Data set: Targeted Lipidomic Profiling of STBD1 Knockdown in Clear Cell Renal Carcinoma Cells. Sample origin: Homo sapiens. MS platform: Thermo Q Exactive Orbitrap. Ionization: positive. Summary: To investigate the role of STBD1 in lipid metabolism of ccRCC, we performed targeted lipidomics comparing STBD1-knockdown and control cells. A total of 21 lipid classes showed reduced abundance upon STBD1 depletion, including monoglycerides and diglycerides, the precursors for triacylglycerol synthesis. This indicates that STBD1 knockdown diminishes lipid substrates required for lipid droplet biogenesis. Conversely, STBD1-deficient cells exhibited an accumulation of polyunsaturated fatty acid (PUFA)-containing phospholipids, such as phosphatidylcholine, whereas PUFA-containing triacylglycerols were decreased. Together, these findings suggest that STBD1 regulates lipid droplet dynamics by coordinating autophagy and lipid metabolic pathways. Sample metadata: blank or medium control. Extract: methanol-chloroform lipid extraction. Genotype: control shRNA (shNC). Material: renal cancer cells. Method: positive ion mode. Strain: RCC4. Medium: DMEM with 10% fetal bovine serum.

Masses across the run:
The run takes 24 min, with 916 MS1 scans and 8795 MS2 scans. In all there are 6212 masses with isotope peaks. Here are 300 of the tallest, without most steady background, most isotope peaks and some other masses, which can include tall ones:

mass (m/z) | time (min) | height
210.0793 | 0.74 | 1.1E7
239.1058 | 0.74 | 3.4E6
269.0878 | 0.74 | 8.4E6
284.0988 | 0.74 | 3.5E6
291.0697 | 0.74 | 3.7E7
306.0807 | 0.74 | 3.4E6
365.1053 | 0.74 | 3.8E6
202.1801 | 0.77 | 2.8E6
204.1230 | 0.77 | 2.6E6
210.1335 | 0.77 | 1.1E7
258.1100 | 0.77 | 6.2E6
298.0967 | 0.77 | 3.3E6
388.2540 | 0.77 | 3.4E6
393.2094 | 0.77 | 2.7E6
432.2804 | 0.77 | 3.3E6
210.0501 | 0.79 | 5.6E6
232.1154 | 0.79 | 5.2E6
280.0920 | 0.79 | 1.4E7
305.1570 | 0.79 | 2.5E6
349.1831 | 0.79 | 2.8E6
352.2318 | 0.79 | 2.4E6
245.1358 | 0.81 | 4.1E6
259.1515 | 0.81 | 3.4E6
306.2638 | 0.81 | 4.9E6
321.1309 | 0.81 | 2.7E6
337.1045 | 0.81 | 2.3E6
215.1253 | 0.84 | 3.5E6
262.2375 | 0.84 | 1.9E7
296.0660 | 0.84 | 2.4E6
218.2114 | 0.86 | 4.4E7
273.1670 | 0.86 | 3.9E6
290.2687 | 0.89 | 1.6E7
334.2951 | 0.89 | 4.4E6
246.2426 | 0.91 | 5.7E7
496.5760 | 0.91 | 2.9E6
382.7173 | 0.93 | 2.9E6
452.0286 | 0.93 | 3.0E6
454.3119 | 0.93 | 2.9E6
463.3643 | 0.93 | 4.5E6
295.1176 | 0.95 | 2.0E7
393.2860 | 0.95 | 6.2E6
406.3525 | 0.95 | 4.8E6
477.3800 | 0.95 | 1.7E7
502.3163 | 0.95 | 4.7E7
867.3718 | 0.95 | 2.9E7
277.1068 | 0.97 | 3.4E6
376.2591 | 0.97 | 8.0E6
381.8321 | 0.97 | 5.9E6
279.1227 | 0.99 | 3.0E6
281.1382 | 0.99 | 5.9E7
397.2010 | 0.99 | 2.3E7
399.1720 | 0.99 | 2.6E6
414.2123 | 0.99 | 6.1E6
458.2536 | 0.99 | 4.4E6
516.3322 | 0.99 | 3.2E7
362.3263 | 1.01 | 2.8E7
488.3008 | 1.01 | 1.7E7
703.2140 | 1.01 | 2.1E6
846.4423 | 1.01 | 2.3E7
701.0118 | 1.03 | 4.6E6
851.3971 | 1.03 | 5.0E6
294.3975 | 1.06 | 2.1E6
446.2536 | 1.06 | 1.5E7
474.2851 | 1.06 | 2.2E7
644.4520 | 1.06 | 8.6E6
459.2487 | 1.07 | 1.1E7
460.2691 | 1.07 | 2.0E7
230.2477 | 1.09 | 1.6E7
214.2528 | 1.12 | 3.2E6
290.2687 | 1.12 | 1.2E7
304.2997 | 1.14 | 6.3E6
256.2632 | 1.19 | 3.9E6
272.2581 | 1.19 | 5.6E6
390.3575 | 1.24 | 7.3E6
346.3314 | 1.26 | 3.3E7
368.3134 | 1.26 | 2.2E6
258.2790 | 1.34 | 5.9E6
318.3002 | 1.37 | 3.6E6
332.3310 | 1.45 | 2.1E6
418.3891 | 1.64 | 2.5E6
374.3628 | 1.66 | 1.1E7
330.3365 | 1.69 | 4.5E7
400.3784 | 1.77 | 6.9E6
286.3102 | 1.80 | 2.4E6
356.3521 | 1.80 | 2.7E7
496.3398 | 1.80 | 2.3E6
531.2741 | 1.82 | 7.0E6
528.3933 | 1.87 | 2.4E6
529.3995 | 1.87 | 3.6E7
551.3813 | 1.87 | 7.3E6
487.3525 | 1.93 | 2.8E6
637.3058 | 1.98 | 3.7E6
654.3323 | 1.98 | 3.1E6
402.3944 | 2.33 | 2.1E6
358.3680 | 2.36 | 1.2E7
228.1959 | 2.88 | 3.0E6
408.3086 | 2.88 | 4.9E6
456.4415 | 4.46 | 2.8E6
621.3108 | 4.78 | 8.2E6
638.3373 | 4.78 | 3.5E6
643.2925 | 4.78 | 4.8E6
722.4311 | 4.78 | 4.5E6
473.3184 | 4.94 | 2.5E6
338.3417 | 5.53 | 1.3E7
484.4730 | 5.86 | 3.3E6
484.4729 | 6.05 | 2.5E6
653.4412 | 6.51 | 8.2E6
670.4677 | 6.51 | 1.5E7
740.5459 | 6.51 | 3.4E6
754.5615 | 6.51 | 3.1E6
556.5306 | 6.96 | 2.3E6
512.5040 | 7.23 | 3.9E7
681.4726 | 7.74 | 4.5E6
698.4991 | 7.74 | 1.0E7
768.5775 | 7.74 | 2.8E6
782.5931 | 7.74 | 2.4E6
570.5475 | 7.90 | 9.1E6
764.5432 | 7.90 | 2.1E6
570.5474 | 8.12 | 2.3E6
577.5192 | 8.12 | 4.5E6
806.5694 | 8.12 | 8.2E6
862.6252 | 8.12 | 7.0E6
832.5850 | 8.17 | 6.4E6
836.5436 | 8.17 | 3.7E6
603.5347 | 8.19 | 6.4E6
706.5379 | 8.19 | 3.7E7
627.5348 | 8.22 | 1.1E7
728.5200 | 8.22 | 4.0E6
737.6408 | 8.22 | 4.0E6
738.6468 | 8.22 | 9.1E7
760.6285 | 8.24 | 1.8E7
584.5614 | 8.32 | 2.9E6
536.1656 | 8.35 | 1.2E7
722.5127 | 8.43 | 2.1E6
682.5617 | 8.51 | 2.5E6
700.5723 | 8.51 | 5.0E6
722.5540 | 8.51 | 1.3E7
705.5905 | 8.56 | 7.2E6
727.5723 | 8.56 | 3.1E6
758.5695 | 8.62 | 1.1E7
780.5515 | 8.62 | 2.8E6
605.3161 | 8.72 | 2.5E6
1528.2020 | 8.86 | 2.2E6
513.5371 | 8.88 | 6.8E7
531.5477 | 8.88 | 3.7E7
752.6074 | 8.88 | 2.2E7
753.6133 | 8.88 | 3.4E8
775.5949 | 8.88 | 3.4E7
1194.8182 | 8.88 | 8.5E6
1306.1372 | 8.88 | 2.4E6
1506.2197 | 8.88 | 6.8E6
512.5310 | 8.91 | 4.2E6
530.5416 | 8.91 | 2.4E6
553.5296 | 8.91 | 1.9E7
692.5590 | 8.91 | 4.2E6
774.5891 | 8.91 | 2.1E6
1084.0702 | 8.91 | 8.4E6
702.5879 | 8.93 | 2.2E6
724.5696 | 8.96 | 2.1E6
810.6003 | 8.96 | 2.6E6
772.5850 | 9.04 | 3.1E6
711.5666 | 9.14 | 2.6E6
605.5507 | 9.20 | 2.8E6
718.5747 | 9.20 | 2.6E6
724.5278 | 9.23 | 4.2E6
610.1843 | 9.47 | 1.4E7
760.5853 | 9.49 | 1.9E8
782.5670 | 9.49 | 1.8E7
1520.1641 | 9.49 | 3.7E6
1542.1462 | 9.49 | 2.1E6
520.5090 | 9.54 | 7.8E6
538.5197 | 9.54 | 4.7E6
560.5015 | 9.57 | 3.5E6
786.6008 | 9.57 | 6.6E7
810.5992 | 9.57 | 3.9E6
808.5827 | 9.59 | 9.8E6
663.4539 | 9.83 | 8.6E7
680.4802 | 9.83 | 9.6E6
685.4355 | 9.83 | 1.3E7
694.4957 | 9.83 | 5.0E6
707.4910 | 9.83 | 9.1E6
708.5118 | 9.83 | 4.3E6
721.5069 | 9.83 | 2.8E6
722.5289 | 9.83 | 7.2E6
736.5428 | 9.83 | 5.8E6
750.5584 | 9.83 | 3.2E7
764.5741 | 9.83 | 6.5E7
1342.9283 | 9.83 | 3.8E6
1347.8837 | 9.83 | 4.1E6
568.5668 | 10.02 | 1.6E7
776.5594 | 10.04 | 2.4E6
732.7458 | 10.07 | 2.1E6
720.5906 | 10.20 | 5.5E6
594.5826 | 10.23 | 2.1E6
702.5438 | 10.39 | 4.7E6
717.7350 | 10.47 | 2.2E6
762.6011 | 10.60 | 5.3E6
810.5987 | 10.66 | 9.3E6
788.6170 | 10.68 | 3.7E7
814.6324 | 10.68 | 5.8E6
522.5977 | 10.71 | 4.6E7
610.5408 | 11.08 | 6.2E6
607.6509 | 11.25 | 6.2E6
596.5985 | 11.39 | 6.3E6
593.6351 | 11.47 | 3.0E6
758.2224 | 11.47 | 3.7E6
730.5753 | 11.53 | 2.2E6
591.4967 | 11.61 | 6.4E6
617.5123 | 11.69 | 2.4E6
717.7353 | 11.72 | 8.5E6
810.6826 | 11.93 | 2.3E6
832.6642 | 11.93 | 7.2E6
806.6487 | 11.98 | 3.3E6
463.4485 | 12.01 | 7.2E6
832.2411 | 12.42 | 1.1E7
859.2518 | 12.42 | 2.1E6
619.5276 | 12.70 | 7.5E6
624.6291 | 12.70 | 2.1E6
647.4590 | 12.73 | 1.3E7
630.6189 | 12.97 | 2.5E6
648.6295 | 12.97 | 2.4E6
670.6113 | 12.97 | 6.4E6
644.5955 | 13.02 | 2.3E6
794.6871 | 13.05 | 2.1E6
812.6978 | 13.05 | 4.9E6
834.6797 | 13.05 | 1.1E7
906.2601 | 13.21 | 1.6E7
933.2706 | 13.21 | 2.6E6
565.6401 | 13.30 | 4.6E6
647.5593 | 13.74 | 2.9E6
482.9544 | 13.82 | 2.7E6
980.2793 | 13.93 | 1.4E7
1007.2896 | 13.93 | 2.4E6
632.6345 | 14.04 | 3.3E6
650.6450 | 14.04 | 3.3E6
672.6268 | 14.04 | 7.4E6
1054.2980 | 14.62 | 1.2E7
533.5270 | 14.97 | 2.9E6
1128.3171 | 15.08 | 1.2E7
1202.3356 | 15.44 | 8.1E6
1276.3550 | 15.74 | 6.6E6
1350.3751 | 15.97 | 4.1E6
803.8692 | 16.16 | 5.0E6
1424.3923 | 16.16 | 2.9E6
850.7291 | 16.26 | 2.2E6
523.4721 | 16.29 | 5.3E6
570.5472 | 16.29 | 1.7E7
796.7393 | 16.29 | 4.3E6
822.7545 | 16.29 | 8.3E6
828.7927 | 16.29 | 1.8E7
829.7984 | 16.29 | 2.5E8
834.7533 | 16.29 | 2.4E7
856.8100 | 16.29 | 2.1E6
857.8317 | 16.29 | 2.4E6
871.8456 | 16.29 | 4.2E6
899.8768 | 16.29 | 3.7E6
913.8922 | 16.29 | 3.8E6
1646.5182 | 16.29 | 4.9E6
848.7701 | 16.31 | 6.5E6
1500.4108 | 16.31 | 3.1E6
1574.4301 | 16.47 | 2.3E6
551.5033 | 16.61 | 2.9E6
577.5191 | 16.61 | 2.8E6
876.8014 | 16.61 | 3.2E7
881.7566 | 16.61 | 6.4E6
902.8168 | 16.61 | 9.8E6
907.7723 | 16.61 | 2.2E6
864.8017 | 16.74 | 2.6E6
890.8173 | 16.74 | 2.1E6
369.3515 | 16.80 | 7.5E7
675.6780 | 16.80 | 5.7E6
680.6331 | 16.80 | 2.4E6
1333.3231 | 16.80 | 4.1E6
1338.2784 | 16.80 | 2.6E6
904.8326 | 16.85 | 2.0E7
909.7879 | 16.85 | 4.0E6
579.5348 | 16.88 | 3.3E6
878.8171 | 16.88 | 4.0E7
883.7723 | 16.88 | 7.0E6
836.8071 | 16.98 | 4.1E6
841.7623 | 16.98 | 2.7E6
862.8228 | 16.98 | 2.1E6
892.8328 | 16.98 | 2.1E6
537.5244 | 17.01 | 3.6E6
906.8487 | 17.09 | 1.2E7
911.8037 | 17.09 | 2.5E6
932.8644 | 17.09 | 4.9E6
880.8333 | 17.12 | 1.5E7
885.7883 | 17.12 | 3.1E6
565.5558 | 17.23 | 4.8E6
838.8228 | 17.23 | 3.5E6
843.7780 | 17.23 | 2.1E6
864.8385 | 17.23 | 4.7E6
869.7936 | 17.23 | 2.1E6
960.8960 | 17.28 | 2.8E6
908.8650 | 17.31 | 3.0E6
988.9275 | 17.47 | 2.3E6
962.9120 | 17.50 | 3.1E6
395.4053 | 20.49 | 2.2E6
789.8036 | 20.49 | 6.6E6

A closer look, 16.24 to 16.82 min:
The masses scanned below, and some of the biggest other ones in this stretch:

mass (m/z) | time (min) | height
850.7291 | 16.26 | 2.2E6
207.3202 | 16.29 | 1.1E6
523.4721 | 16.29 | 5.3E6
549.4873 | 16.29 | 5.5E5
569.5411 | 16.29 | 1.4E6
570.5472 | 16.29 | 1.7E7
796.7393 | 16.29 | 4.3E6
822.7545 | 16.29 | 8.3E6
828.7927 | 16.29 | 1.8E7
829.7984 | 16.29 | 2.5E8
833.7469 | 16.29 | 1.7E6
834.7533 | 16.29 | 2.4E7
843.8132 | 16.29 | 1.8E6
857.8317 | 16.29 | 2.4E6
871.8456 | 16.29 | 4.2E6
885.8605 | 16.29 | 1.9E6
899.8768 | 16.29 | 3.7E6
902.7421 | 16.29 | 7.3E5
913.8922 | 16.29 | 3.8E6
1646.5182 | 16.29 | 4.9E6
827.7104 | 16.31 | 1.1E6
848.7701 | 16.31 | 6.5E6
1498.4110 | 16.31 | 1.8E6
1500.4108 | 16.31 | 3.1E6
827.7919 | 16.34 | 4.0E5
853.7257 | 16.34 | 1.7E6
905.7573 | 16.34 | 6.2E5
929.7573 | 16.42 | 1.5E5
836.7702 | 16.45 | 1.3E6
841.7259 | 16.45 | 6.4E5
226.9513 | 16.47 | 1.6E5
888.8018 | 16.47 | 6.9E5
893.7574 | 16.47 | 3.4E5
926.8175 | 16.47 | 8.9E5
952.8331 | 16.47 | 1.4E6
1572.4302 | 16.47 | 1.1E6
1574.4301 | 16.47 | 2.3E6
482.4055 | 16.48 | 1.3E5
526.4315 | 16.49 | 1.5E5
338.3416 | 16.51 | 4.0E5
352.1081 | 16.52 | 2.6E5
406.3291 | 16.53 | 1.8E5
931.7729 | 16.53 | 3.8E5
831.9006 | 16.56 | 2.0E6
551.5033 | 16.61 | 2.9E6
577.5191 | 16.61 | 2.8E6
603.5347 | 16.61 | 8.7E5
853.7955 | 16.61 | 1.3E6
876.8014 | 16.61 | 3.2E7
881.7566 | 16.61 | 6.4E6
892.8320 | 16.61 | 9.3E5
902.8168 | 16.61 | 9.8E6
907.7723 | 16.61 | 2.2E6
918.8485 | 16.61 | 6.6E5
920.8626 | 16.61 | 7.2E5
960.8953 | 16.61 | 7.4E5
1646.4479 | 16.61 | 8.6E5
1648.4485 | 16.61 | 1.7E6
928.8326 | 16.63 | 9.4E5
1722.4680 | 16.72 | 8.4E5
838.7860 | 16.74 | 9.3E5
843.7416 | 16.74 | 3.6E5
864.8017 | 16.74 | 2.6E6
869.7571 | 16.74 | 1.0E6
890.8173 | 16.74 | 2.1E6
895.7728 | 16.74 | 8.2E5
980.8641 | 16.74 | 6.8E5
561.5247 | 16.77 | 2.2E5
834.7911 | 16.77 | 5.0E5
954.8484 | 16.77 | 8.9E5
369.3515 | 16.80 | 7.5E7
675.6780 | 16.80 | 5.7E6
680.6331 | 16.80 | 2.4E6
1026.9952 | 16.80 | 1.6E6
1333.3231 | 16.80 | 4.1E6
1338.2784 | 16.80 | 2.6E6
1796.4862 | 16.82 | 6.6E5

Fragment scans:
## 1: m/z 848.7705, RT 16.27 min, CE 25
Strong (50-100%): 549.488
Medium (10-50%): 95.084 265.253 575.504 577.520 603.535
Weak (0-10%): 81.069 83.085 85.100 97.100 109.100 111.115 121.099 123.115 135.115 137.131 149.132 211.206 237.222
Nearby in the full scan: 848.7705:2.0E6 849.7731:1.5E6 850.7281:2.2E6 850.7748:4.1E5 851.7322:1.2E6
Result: [M+NH4]+ of TG 50:2, C53H98O6 (rule-based lipid annotation).
Peak assignments: 211.206: C14H27O+

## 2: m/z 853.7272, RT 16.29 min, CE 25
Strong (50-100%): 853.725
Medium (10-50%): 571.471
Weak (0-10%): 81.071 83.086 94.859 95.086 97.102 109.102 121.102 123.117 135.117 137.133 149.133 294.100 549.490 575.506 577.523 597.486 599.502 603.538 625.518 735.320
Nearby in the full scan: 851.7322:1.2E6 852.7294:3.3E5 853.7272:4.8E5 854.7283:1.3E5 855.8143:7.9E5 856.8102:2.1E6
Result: Elutes with scan 1, and the two masses fit one molecule, C53H98O6, as [M+NH4]+ there and [M+Na]+ here. That would make the ion C53H98NaO6+.
Peak assignments: 853.725: C53H98NaO6+ precursor; 625.518: C39H70NaO4+; 603.538: C39H71O4+; 599.502: C37H68NaO4+; 577.523: C37H69O4+; 571.471: C35H64NaO4+; 149.133: C11H17+; 137.133: C10H17+; 135.117: C10H15+; 123.117: C9H15+; 121.102: C9H13+; 109.102: C8H13+; 97.102: C7H13+; 95.086: C7H11+; 83.086: C6H11+; 81.071: C6H9+

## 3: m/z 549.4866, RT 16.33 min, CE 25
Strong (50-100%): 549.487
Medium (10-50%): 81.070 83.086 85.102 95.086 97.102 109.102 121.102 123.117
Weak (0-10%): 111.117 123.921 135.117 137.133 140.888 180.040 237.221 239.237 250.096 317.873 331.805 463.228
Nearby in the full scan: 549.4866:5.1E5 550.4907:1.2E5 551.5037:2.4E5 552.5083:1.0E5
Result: Ranked ion formulas (unconfirmed): C35H65O4+, score 0.40. Low-mass fragments fit 137.133 C10H17+, 135.117 C10H15+, 123.117 C9H15+, 121.102 C9H13+, 111.117 C8H15+, 109.102 C8H13+, 97.102 C7H13+, 95.086 C7H11+, 85.102 C6H13+, 83.086 C6H11+, 81.070 C6H9+.

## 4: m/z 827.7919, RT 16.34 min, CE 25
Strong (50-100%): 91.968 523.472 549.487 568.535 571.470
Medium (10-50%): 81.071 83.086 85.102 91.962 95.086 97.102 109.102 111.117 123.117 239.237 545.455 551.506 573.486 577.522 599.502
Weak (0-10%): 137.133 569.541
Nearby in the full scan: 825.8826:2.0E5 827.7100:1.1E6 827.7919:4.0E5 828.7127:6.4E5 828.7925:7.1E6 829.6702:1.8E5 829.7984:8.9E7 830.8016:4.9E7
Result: Low-mass fragments fit 137.133 C10H17+, 123.117 C9H15+, 111.117 C8H15+, 109.102 C8H13+, 97.102 C7H13+, 95.086 C7H11+, 85.102 C6H13+, 83.086 C6H11+, 81.071 C6H9+. The spectrum may be mixed.

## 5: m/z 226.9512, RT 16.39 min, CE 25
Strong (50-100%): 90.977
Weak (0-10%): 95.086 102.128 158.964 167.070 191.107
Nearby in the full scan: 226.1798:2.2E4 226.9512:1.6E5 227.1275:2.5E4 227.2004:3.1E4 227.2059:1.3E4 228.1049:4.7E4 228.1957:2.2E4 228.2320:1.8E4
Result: Likely salt cluster ion. (p = 0.97)

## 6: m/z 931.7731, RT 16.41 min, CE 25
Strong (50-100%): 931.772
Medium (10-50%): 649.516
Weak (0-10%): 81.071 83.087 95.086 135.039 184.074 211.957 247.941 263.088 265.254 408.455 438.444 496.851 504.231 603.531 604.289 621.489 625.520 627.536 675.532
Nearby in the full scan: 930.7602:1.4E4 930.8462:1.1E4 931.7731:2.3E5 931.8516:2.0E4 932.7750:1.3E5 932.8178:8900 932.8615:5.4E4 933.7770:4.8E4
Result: Ion formula C59H104NaO6+; adduct and structure open. A better scan would help confirm this.

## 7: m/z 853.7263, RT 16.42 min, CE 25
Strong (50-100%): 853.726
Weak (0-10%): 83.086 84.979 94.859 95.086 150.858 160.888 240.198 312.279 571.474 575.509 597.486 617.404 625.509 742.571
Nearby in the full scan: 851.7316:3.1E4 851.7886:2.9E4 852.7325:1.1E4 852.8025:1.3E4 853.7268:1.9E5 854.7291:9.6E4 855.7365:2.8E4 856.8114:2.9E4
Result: Appears at about the same time as scan 1, and the two masses fit one molecule, C53H98O6, as [M+NH4]+ there and [M+Na]+ here. So this ion is probably C53H98NaO6+.

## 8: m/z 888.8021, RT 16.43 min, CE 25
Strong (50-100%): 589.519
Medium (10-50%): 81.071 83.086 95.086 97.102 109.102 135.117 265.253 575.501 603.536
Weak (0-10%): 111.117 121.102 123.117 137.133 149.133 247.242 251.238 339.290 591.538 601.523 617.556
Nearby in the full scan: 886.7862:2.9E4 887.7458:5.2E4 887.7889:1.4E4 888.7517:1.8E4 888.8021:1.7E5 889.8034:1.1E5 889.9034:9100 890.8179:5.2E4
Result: Lipid: TG 53:3 (C56H102O6, [M+NH4]+). Only the total of carbons and double bonds is known.
Peak assignments: 591.538: C38H71O4+; 265.253: C18H33O+; 251.238: C17H31O+; 149.133: C11H17+; 135.117: C10H15+; 123.117: C9H15+; 121.102: C9H13+; 109.102: C8H13+; 97.102: C7H13+; 95.086: C7H11+; 83.086: C6H11+; 81.071: C6H9+

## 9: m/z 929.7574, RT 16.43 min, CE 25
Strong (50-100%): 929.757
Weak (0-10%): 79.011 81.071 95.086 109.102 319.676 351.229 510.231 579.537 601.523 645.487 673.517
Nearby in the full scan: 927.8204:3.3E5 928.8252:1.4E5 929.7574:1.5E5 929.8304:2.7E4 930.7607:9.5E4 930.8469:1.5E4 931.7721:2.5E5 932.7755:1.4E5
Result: Likely formula C59H102O6 ([M+Na]+, ion C59H102NaO6+). (p = 0.93). Likely class: Glycerolipids.
Peak assignments: 929.757: C59H102NaO6+ precursor; 645.487: C41H66NaO4+; 601.523: C39H69O4+; 109.102: C8H13+; 95.086: C7H11+; 81.071: C6H9+

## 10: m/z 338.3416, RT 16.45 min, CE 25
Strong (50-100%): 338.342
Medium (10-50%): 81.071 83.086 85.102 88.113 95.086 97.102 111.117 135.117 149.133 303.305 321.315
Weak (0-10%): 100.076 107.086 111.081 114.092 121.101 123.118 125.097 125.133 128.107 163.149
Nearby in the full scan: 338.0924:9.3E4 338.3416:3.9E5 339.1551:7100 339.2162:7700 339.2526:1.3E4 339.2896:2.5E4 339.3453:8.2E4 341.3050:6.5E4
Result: Likely formula C22H43NO ([M+H]+, ion C22H44NO+). (p = 0.95). Likely class: Fatty Acyls.
Peak assignments: 338.342: C22H44NO+ precursor; 163.149: C12H19+; 149.133: C11H17+; 135.117: C10H15+; 128.107: C7H14NO+; 125.133: C9H17+; 125.097: C8H13O+; 123.118: C9H15+; 121.101: C9H13+; 114.092: C6H12NO+; 111.117: C8H15+; 111.081: C7H11O+; 107.086: C8H11+; 100.076: C5H10NO+; 97.102: C7H13+; 95.086: C7H11+; 88.113: C5H14N+; 85.102: C6H13+; 83.086: C6H11+; 81.071: C6H9+

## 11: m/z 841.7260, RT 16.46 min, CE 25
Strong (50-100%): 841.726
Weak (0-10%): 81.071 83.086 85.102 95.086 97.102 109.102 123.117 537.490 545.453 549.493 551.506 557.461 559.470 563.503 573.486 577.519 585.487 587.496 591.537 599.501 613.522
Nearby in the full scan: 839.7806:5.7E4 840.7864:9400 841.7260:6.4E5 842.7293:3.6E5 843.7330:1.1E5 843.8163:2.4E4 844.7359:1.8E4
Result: Likely formula C52H98O6 ([M+Na]+, ion C52H98NaO6+). (p = 0.92). Likely class: Glycerolipids.
Peak assignments: 841.726: C52H98NaO6+ precursor; 613.522: C38H70NaO4+; 585.487: C36H66NaO4+; 577.519: C35H70NaO4+; 573.486: C35H66NaO4+; 563.503: C34H68NaO4+; 551.506: C35H67O4+; 123.117: C9H15+; 109.102: C8H13+; 97.102: C7H13+; 95.086: C7H11+; 85.102: C6H13+; 83.086: C6H11+; 81.071: C6H9+

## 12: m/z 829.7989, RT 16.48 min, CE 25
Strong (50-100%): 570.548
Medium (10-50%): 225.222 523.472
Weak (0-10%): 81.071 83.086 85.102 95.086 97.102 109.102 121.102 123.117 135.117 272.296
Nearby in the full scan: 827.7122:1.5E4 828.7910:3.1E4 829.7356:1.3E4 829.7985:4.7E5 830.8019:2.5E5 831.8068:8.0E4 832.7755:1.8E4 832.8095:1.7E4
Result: Low-mass fragments fit 109.102 C8H13+, 95.086 C7H11+, 81.071 C6H9+.

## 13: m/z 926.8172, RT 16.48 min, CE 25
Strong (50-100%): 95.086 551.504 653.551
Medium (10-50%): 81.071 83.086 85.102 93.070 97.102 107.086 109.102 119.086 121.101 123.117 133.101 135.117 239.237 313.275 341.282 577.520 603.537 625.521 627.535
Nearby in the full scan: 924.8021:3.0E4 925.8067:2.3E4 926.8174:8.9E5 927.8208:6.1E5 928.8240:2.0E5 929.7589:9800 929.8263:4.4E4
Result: Level 3: TG 56:5 | C59H104O6 | [M+NH4]+.
Peak assignments: 625.521: C41H69O4+; 603.537: C39H71O4+; 551.504: C35H67O4+; 313.275: C19H37O3+; 135.117: C10H15+; 133.101: C10H13+; 123.117: C9H15+; 121.101: C9H13+; 119.086: C9H11+; 109.102: C8H13+; 107.086: C8H11+; 97.102: C7H13+; 95.086: C7H11+; 93.070: C7H9+; 85.102: C6H13+; 83.086: C6H11+; 81.071: C6H9+

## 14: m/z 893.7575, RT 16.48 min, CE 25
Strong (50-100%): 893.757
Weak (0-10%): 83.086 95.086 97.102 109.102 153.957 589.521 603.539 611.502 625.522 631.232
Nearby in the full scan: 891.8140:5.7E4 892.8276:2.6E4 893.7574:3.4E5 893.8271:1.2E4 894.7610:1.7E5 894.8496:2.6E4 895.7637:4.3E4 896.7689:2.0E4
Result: Comes out with scan 8, and together they fit one molecule, C56H102O6, as [M+NH4]+ there and [M+Na]+ here. That would make the ion C56H102NaO6+.
Peak assignments: 893.757: C56H102NaO6+ precursor; 625.522: C41H69O4+; 611.502: C38H68NaO4+; 603.539: C39H71O4+; 109.102: C8H13+; 97.102: C7H13+; 95.086: C7H11+; 83.086: C6H11+

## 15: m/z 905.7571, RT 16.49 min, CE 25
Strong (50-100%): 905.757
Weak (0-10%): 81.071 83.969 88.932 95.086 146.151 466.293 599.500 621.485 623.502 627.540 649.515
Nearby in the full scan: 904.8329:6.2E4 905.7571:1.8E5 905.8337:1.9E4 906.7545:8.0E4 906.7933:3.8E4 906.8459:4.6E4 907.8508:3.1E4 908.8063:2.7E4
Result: Ion formula C57H102NaO6+; adduct and structure open. A better scan would help confirm this.

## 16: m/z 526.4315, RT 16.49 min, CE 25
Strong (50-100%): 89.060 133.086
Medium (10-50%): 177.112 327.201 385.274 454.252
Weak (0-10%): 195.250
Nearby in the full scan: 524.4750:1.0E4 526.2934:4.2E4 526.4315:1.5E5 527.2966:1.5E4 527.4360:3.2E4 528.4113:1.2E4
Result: Best ion formula, uncertain: C27H60NO8+. The call may need more than this one scan. (p = 0.76).
Possible structures for C27H56O8 [M+NH4]+ (probability): CCCCCCCCCCCCCOCCOCCOCCOCCOCCOCCOCCO, p=0.13; CC(C)CCCCCCCCCCOCCOCCOCCOCCOCCOCCOCCO, p=0.10; not listed, p=0.77

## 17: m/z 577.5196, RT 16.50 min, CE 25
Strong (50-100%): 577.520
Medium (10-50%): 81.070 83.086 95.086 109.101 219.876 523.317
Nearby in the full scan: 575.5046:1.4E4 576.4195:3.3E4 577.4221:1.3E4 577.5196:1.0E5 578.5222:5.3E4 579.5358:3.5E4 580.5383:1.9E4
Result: Best ion formula, uncertain: C37H69O4+.
Peak assignments: 577.520: C37H69O4+ precursor; 109.101: C8H13+; 95.086: C7H11+; 83.086: C6H11+; 81.070: C6H9+

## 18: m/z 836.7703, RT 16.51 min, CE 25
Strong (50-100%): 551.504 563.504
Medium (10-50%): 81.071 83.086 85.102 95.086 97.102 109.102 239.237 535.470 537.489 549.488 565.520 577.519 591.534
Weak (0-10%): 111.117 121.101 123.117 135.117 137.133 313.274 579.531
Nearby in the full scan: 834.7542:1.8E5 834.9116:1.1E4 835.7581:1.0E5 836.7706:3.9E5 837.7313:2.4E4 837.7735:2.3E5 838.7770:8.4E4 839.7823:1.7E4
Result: Elutes with scan 11, and the two masses fit one molecule, C52H98O6, as [M+Na]+ there and [M+NH4]+ here. Lipid: TG 49:1 (C52H98O6, [M+NH4]+).
Peak assignments: 537.489: C34H65O4+; 137.133: C10H17+; 135.117: C10H15+; 123.117: C9H15+; 121.101: C9H13+; 111.117: C8H15+; 109.102: C8H13+; 97.102: C7H13+; 95.086: C7H11+; 85.102: C6H13+; 83.086: C6H11+; 81.071: C6H9+

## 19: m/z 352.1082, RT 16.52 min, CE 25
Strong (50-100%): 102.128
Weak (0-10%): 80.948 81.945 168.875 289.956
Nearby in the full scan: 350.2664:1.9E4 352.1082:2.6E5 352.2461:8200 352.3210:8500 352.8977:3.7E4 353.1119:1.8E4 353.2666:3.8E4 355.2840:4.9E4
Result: Ranked ion formulas (unconfirmed): C9H22NO13+, score 0.41. Low-mass fragments fit 102.128 C6H16N+.

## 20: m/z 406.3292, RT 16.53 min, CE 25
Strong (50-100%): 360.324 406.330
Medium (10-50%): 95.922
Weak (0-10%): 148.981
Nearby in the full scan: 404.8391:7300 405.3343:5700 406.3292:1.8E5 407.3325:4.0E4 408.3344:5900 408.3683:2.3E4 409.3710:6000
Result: Ion formula C23H45NNaO3+; adduct and structure open.

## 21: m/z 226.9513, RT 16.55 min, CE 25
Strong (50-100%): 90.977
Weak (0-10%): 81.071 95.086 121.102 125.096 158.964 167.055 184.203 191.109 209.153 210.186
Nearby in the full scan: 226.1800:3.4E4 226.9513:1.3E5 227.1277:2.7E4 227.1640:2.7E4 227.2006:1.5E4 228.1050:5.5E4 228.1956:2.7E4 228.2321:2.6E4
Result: Likely salt cluster ion. (p = 0.97)

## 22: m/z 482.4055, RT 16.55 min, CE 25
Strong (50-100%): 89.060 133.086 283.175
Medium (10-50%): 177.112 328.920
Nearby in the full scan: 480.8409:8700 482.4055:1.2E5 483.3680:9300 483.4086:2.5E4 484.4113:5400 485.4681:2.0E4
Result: [M+NH4]+ of C25H52O7; a weak lead is CCCCCCCCCCCCCOCCOCCOCCOCCOCCOCCO or something close to it. (p = 0.52). Likely class: Organooxygen compounds.
Possible structures for C25H52O7 [M+NH4]+ (probability): CCCCCCCCCCCCCOCCOCCOCCOCCOCCOCCO, p=0.32; not listed, p=0.68

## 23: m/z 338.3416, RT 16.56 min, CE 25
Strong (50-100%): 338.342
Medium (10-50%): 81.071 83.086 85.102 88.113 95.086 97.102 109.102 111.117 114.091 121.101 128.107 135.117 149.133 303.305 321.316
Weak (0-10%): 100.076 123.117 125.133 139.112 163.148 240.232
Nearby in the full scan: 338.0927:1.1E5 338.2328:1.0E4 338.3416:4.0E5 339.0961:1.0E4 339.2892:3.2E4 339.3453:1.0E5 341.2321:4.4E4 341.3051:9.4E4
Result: Likely formula C22H43NO ([M+H]+, ion C22H44NO+). (p = 0.93). Likely class: Fatty Acyls.
Peak assignments: 338.342: C22H44NO+ precursor; 163.148: C12H19+; 149.133: C11H17+; 139.112: C9H15O+; 135.117: C10H15+; 128.107: C7H14NO+; 125.133: C9H17+; 123.117: C9H15+; 121.101: C9H13+; 114.091: C6H12NO+; 111.117: C8H15+; 109.102: C8H13+; 100.076: C5H10NO+; 97.102: C7H13+; 95.086: C7H11+; 88.113: C5H14N+; 85.102: C6H13+; 83.086: C6H11+; 81.071: C6H9+

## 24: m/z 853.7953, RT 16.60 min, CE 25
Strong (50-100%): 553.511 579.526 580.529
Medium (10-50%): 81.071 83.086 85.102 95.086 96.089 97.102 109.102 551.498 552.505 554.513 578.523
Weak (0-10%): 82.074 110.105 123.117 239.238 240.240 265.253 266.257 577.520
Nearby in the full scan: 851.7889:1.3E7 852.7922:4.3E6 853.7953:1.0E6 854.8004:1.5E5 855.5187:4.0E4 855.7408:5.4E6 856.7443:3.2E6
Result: Ion formula C52H105N2O6+; adduct and structure open. This ion alone may not settle the call. (p = 0.90).
Peak assignments: 239.238: C16H31O+; 123.117: C9H15+; 109.102: C8H13+; 97.102: C7H13+; 95.086: C7H11+; 85.102: C6H13+; 83.086: C6H11+; 81.071: C6H9+

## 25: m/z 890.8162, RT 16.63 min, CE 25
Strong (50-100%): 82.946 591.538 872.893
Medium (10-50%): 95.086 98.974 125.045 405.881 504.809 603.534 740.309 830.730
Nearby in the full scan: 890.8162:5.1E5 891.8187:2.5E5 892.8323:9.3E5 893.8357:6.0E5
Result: Best ion formula, uncertain: C56H108NO6+.

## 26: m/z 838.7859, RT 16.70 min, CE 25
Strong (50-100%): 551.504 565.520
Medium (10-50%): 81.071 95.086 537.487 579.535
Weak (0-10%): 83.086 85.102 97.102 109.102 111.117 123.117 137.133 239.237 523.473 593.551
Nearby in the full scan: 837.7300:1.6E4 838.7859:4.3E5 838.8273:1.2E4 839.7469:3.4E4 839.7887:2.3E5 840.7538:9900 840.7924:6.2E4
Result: Level 3: TG 49:0 | C52H100O6 | [M+NH4]+.
Peak assignments: 123.117: C9H15+; 109.102: C8H13+; 97.102: C7H13+; 95.086: C7H11+; 85.102: C6H13+; 83.086: C6H11+; 81.071: C6H9+

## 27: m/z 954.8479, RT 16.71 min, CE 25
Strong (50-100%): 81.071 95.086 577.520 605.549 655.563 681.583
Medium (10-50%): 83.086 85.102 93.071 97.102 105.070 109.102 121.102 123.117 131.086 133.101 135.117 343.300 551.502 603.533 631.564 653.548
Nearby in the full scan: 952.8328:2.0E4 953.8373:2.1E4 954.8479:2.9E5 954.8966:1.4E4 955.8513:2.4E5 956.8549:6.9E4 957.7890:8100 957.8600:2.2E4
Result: Likely formula C61H108O6 ([M+NH4]+, ion C61H112NO6+). (p = 0.96). Likely class: Glycerolipids.
Peak assignments: 681.583: C45H77O4+; 577.520: C37H69O4+; 343.300: C24H39O+; 135.117: C10H15+; 133.101: C10H13+; 131.086: C10H11+; 123.117: C9H15+; 121.102: C9H13+; 109.102: C8H13+; 105.070: C8H9+; 97.102: C7H13+; 95.086: C7H11+; 93.071: C7H9+; 85.102: C6H13+; 83.086: C6H11+; 81.071: C6H9+

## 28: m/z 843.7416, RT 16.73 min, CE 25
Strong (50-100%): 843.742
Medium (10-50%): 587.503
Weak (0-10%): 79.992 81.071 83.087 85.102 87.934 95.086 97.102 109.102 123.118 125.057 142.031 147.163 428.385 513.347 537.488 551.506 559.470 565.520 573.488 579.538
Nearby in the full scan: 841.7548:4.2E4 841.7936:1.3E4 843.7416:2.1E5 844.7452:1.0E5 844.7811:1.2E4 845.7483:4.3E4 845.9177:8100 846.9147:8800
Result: Comes out with scan 26, and together they fit one molecule, C52H100O6, as [M+NH4]+ there and [M+Na]+ here. That would make the ion C52H100NaO6+.
Peak assignments: 843.742: C52H100NaO6+ precursor; 587.503: C36H68NaO4+; 579.538: C37H71O4+; 573.488: C35H66NaO4+; 565.520: C34H70NaO4+; 551.506: C35H67O4+; 537.488: C32H66NaO4+; 123.118: C9H15+; 109.102: C8H13+; 97.102: C7H13+; 95.086: C7H11+; 85.102: C6H13+; 83.087: C6H11+; 81.071: C6H9+

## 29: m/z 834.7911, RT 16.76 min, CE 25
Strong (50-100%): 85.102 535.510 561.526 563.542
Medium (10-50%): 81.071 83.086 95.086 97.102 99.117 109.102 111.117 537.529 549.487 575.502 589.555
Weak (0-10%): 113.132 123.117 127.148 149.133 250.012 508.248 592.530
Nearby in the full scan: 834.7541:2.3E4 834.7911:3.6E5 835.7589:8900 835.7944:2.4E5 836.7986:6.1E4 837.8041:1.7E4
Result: Likely formula C53H100O5 ([M+NH4]+, ion C53H104NO5+). (p = 0.99). Likely class: Glycerolipids.
Peak assignments: 563.542: C37H71O3+; 561.526: C37H69O3+; 537.529: C35H69O3+; 535.510: C35H67O3+; 149.133: C11H17+; 127.148: C9H19+; 123.117: C9H15+; 113.132: C8H17+; 111.117: C8H15+; 109.102: C8H13+; 99.117: C7H15+; 97.102: C7H13+; 95.086: C7H11+; 85.102: C6H13+; 83.086: C6H11+; 81.071: C6H9+

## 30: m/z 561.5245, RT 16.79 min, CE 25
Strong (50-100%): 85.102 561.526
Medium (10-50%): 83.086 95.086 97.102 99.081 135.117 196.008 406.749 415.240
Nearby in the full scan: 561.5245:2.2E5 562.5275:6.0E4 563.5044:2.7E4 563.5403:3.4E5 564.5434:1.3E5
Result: Elutes with scan 29, which has this ion among its fragments, so it may be a piece formed before the scan. Without that clue: Ion formula C37H69O3+; adduct and structure open. This ion alone may not settle the call. (p = 0.92).
Peak assignments: 561.526: C37H69O3+ precursor; 135.117: C10H15+; 99.081: C6H11O+; 97.102: C7H13+; 95.086: C7H11+; 85.102: C6H13+; 83.086: C6H11+

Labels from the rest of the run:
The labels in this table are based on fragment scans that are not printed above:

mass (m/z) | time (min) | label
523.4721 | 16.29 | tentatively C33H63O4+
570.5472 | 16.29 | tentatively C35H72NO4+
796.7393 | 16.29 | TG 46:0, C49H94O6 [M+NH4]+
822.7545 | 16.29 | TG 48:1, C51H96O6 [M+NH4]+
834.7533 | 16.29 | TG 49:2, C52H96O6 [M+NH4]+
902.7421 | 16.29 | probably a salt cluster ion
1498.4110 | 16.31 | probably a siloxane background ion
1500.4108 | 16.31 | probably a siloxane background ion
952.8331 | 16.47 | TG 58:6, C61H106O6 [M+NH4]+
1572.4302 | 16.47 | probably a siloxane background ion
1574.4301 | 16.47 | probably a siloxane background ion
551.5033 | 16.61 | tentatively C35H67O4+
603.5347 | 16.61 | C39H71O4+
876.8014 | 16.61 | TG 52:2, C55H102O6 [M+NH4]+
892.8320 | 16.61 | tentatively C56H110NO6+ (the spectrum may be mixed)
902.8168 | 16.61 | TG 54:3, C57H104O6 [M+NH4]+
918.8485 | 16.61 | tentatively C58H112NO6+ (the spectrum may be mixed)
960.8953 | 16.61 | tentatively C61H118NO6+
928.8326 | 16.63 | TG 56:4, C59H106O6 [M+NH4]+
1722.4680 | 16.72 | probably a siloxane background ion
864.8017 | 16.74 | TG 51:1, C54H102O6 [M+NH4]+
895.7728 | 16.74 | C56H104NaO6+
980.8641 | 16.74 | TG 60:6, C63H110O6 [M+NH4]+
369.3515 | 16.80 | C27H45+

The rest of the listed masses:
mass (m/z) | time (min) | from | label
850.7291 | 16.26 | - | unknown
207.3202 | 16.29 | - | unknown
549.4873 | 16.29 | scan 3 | unknown
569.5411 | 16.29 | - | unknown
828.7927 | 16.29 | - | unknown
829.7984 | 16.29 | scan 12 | unknown
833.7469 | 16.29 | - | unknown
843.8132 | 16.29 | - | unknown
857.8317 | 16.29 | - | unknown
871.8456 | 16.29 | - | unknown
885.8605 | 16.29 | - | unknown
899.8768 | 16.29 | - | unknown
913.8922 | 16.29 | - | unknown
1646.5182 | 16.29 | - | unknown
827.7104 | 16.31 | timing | probably [M+Na]+ of the molecule that gives 822.7545 (TG 48:1)
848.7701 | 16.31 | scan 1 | TG 50:2, C53H98O6 [M+NH4]+
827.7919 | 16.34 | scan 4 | unknown
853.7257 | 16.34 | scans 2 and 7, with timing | probably [M+Na]+ of the molecule that gives 848.7701 (TG 50:2)
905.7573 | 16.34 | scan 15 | probably C57H102NaO6+
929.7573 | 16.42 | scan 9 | probably C59H102O6 [M+Na]+
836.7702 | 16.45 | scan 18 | TG 49:1, C52H98O6 [M+NH4]+
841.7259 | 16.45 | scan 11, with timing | probably [M+Na]+ of the molecule that gives 836.7702 (TG 49:1)
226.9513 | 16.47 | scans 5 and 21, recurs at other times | probably a salt cluster ion (perhaps background, or a peak's tail)
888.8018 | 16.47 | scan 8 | TG 53:3, C56H102O6 [M+NH4]+
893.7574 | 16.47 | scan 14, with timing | probably [M+Na]+ of the molecule that gives 888.8018 (TG 53:3)
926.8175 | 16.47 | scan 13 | TG 56:5, C59H104O6 [M+NH4]+
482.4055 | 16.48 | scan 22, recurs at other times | tentatively CCCCCCCCCCCCCOCCOCCOCCOCCOCCOCCO or an isomer, C25H52O7 [M+NH4]+, usually a lab contaminant (perhaps background, or a peak's tail)
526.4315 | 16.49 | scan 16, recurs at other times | tentatively C27H60NO8+ (perhaps background, or a peak's tail)
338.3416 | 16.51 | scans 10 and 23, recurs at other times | probably C22H43NO [M+H]+ (perhaps background, or a peak's tail)
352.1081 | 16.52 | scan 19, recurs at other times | unknown (perhaps background, or a peak's tail)
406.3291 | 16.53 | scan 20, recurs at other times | probably C23H45NNaO3+ (perhaps background, or a peak's tail)
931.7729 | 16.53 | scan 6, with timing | probably [M+Na]+ of the molecule that gives 926.8175 (TG 56:5)
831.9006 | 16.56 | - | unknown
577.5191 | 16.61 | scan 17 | tentatively C37H69O4+
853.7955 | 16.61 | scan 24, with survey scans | probably an isotope peak of 850.7857, and not the ion that its scan alone suggests
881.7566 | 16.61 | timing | probably [M+Na]+ of the molecule that gives 876.8014 (TG 52:2)
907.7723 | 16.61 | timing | probably [M+Na]+ of the molecule that gives 902.8168 (TG 54:3)
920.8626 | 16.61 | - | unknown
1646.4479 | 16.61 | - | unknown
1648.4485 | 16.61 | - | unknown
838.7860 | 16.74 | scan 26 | TG 49:0, C52H100O6 [M+NH4]+
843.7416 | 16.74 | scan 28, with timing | probably [M+Na]+ of the molecule that gives 838.7860 (TG 49:0)
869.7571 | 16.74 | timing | probably [M+Na]+ of the molecule that gives 864.8017 (TG 51:1)
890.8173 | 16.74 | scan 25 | tentatively C56H108NO6+
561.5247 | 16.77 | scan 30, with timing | C37H69O3+, probably an in-source fragment of the molecule that gives 834.7911 (C53H100O5)
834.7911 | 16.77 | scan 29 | probably C53H100O5 [M+NH4]+
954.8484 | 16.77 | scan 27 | probably C61H108O6 [M+NH4]+
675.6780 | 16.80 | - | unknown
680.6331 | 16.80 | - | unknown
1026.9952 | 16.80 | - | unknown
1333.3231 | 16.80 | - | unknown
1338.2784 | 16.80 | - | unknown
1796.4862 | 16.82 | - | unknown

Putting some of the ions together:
- At 16.29 min, 2 masses probably come from one molecule, TG 48:1 (C51H96O6): 822.7545 [M+NH4]+ and 827.7104 [M+Na]+.
- At 16.31 min, 2 masses probably come from one molecule, TG 50:2 (C53H98O6): 848.7701 [M+NH4]+ and 853.7257 [M+Na]+.
- At 16.45 min, 2 masses probably come from one molecule, TG 49:1 (C52H98O6): 836.7702 [M+NH4]+ and 841.7259 [M+Na]+.
- At 16.47 min, 2 masses probably come from one molecule, TG 56:5 (C59H104O6): 926.8175 [M+NH4]+ and 931.7729 [M+Na]+.
- At 16.47 min, 2 masses probably come from one molecule, TG 53:3 (C56H102O6): 888.8018 [M+NH4]+ and 893.7574 [M+Na]+.
- At 16.61 min, 2 masses probably come from one molecule, TG 52:2 (C55H102O6): 876.8014 [M+NH4]+ and 881.7566 [M+Na]+.
- At 16.61 min, 2 masses probably come from one molecule, TG 54:3 (C57H104O6): 902.8168 [M+NH4]+ and 907.7723 [M+Na]+.
- At 16.74 min, 2 masses probably come from one molecule, TG 49:0 (C52H100O6): 838.7860 [M+NH4]+ and 843.7416 [M+Na]+.
- At 16.74 min, 2 masses probably come from one molecule, TG 51:1 (C54H102O6): 864.8017 [M+NH4]+ and 869.7571 [M+Na]+.
- At 16.77 min, 2 masses probably come from one molecule, C53H100O5: 834.7911 [M+NH4]+ and 561.5247 fragment.